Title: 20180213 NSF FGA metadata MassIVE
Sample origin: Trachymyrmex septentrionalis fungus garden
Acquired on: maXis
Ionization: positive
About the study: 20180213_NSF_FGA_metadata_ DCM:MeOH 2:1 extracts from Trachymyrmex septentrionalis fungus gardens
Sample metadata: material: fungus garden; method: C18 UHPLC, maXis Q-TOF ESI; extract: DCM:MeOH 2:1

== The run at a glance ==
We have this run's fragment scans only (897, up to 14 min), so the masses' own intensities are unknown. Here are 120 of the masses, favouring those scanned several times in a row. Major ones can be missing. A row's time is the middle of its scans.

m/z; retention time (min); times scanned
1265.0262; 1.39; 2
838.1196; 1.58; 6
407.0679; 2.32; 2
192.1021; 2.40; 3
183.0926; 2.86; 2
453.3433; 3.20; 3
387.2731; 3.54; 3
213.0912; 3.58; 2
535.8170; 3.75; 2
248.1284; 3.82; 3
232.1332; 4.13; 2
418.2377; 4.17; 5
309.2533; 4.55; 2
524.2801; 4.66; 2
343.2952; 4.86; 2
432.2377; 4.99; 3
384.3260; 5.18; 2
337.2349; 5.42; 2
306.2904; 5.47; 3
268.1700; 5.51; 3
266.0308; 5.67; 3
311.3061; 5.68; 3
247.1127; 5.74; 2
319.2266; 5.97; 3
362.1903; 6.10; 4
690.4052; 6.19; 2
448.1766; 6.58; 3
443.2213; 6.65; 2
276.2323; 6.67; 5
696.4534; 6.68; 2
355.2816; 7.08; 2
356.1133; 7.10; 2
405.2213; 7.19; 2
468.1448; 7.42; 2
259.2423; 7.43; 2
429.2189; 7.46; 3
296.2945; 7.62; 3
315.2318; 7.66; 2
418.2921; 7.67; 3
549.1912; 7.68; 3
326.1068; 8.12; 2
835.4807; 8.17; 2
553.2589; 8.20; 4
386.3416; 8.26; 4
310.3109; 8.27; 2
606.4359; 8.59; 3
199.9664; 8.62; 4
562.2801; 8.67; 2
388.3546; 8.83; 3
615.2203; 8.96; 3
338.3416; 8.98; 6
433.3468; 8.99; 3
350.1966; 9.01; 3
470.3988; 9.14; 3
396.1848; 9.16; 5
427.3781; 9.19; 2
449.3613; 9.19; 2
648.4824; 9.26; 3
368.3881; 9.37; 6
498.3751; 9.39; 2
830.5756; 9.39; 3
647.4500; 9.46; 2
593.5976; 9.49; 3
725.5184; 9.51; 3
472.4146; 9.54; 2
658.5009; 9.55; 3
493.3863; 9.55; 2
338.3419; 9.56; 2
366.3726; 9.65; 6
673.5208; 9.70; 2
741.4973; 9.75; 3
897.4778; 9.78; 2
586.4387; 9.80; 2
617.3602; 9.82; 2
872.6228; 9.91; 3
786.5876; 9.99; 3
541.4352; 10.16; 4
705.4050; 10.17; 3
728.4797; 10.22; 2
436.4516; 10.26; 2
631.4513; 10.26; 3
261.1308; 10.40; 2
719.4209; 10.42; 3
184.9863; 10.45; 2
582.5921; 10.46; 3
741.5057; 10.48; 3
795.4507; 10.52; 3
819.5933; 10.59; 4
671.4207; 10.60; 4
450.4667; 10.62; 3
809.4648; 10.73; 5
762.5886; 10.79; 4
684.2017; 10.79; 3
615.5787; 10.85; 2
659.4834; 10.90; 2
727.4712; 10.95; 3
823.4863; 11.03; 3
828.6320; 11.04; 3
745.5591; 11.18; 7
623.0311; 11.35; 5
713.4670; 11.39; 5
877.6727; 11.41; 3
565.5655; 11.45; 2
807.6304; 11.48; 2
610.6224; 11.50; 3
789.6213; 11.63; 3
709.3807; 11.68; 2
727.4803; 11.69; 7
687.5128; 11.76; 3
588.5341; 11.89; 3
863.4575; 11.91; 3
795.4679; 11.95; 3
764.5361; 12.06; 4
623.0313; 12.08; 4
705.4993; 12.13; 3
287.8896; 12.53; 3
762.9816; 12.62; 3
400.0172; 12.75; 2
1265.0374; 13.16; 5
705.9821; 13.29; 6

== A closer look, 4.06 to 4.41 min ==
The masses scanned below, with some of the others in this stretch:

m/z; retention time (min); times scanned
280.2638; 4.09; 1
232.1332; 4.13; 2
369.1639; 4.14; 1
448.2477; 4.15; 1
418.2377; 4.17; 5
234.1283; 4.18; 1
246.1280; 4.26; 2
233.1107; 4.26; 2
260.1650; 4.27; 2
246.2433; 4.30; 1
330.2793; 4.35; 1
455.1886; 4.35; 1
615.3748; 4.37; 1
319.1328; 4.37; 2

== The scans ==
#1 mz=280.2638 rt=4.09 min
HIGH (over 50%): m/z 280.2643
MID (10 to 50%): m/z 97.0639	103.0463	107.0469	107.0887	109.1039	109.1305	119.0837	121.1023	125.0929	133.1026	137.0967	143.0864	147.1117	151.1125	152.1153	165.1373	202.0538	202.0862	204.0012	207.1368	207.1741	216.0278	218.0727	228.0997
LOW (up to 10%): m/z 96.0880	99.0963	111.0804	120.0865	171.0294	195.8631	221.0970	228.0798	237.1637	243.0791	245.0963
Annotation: Tentative composition C18H34NO+. A better scan would help confirm this. Some main peaks are unassigned, so the spectrum may be mixed.

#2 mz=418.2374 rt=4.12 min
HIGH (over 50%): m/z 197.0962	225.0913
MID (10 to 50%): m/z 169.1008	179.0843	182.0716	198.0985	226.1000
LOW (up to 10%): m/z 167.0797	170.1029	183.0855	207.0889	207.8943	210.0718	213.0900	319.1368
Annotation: Tentative composition C27H32NO3+. Estimated probability 0.84.
Fragment ions:
- m/z 169.1008 C13H13+
- m/z 179.0843 C14H11+
- m/z 197.0962 C14H13O+
- m/z 213.0900 C14H13O2+
- m/z 225.0913 C15H13O2+

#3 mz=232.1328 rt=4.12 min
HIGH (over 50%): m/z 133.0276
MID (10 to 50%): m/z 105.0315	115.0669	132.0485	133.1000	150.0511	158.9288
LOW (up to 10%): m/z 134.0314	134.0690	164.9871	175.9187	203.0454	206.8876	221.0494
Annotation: The ion is C14H18NO2+. Estimated probability 0.95.
Fragment ions:
- m/z 133.0276 C8H5O2+
- m/z 133.1000 C10H13+

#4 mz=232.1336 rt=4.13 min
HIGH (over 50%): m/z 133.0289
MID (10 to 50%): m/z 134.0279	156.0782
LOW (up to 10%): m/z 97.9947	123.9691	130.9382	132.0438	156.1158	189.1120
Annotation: Tentative composition C14H18NO2+. Estimated probability 0.59.
Fragment ions:
- m/z 132.0438 C8H6NO+
- m/z 133.0289 C8H5O2+

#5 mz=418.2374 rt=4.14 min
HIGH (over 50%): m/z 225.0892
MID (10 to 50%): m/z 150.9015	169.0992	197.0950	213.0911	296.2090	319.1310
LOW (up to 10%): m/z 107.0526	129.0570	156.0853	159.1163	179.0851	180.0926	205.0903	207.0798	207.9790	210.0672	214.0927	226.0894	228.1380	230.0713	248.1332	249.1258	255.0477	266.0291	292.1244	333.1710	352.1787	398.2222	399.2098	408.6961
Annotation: Tentative composition C27H32NO3+. Estimated probability 0.54.
Fragment ions:
- m/z 159.1163 C12H15+
- m/z 179.0851 C14H11+
- m/z 197.0950 C14H13O+
- m/z 207.0798 C15H11O+
- m/z 213.0911 C14H13O2+
- m/z 225.0892 C15H13O2+
- m/z 228.1380 C15H18NO+
- m/z 249.1258 C18H17O+
- m/z 319.1310 C21H19O3+

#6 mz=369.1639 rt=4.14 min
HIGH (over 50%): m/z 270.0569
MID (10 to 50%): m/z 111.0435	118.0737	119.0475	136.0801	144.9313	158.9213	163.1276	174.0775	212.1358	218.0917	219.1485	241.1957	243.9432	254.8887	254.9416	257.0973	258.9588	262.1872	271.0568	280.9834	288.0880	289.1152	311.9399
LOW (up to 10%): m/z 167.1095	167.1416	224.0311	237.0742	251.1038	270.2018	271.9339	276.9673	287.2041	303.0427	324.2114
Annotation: Tentative composition C20H26NaO5+. A better scan would help confirm this. Some main peaks are unassigned, so the spectrum may be mixed.

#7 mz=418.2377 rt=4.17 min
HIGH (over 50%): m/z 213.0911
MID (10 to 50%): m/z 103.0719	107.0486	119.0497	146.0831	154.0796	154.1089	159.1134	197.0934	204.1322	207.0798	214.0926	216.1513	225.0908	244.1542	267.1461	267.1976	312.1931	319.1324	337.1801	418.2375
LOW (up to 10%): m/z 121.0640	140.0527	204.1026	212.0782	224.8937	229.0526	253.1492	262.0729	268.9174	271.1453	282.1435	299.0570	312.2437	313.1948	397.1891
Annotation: Tentative composition C27H32NO3+. A better scan would help confirm this. Estimated probability 0.78.
Fragment ions:
- m/z 107.0486 C7H7O+
- m/z 119.0497 C8H7O+
- m/z 121.0640 C8H9O+
- m/z 204.1026 C12H14NO2+
- m/z 207.0798 C15H11O+
- m/z 213.0911 C14H13O2+
- m/z 225.0908 C15H13O2+
- m/z 271.1453 C21H19+
- m/z 312.1931 C20H26NO2+
- m/z 319.1324 C21H19O3+
- m/z 337.1801 C22H25O3+
- m/z 418.2375 C27H32NO3+ precursor

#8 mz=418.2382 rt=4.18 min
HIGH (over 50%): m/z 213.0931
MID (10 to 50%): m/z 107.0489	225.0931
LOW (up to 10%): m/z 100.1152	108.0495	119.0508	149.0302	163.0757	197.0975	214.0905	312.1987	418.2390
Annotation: Tentative composition C27H32NO3+.

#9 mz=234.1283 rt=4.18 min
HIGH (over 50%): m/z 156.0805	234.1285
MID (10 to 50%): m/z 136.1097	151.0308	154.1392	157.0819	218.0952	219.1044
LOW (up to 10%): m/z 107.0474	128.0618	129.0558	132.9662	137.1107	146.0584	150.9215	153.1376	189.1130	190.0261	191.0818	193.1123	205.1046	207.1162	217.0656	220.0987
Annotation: C17H16N+; most likely C17H15N as [M+H]+. No structure assigned. Estimated probability 0.71.
Fragment ions:
- m/z 156.0805 C11H10N+
- m/z 207.1162 C16H15+
- m/z 218.0952 C16H12N+
- m/z 234.1285 C17H16N+ precursor

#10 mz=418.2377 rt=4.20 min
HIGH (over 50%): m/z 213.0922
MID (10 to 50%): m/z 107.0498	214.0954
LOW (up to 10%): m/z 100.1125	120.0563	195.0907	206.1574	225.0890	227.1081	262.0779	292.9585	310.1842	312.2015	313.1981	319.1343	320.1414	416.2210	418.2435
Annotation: Tentative composition C27H32NO3+. Estimated probability 0.57.
Fragment ions:
- m/z 100.1125 C6H14N+
- m/z 107.0498 C7H7O+
- m/z 213.0922 C14H13O2+
- m/z 225.0890 C15H13O2+
- m/z 320.1414 C24H18N+

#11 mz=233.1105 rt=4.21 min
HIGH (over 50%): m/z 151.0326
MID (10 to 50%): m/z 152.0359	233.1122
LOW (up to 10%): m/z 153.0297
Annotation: [M+H]+ of C13H16N2S, probably N-Cyclohexyl-1,3-benzothiazol-2-amine, c1ccc2sc(NC3CCCCC3)nc2c1. Estimated probability 0.77. Likely class: Benzothiazoles.
Fragment ions:
- m/z 151.0326 C7H7N2S+ (piece *Nc1nc2ccccc2s1)
- m/z 233.1122 C13H17N2S+ precursor
Structure candidates for C13H16N2S [M+H]+, most likely first:
- N-Cyclohexyl-1,3-benzothiazol-2-amine, c1ccc2sc(NC3CCCCC3)nc2c1: 77%
- other: 23%

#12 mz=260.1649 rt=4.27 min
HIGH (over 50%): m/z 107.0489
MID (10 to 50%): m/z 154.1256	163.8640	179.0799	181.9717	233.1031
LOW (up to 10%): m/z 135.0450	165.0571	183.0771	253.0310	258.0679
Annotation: Tentative composition C16H22NO2+. Some main peaks are unassigned, so the spectrum may be mixed.

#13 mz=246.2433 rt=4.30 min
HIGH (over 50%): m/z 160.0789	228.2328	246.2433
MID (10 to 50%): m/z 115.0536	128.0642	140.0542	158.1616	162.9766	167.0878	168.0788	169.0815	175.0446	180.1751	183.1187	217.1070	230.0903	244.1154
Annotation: Tentative composition C14H32NO2+.

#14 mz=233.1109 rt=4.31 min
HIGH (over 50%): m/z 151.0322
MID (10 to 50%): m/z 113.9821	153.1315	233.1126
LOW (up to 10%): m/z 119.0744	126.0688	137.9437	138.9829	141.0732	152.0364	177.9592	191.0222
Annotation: [M+H]+ of C13H16N2S, probably N-Cyclohexyl-1,3-benzothiazol-2-amine, c1ccc2sc(NC3CCCCC3)nc2c1. Estimated probability 0.72. Likely class: Benzothiazoles. A better scan would help confirm this.
Fragment ions:
- m/z 141.0732 C8H13S+
- m/z 151.0322 C7H7N2S+ (piece *Nc1nc2ccccc2s1)
- m/z 233.1126 C13H17N2S+ precursor
Structure candidates for C13H16N2S [M+H]+, most likely first:
- N-Cyclohexyl-1,3-benzothiazol-2-amine, c1ccc2sc(NC3CCCCC3)nc2c1: 72%
- other: 28%

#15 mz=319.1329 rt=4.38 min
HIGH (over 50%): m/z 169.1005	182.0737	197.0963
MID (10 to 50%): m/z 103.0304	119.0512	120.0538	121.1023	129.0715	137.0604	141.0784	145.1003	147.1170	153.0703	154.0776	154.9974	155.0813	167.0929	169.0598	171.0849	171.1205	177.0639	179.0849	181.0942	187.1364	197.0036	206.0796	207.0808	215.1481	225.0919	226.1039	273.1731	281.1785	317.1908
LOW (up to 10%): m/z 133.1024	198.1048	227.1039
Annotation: Tentative composition C21H19O3+. Estimated probability 0.57.
Fragment ions:
- m/z 137.0604 C8H9O2+
- m/z 145.1003 C11H13+
- m/z 153.0703 C12H9+
- m/z 169.1005 C13H13+
- m/z 179.0849 C14H11+
- m/z 197.0963 C14H13O+
- m/z 207.0808 C15H11O+
- m/z 225.0919 C15H13O2+
Structure candidates for C21H18O3 [M+H]+, most likely first:
- Cc1ccc(C(C)OC(=O)c2ccccc2)cc2c(C=O)ccc1-2 (in silico): 11%
- other: 89%

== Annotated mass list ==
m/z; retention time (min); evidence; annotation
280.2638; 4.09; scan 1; tentatively C18H34NO+ (the spectrum may be mixed)
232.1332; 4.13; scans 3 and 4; C14H18NO2+
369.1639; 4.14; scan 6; tentatively C20H26NaO5+ (the spectrum may be mixed)
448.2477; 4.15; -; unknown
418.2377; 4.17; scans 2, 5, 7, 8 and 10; tentatively C27H32NO3+
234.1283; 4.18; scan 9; probably C17H15N [M+H]+
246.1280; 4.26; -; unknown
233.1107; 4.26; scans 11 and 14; likely N-Cyclohexyl-1,3-benzothiazol-2-amine, C13H16N2S [M+H]+, usually a lab contaminant
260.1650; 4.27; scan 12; tentatively C16H22NO2+ (the spectrum may be mixed)
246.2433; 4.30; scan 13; tentatively C14H32NO2+
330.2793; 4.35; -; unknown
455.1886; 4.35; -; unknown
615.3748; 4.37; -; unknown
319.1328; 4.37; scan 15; tentatively C21H19O3+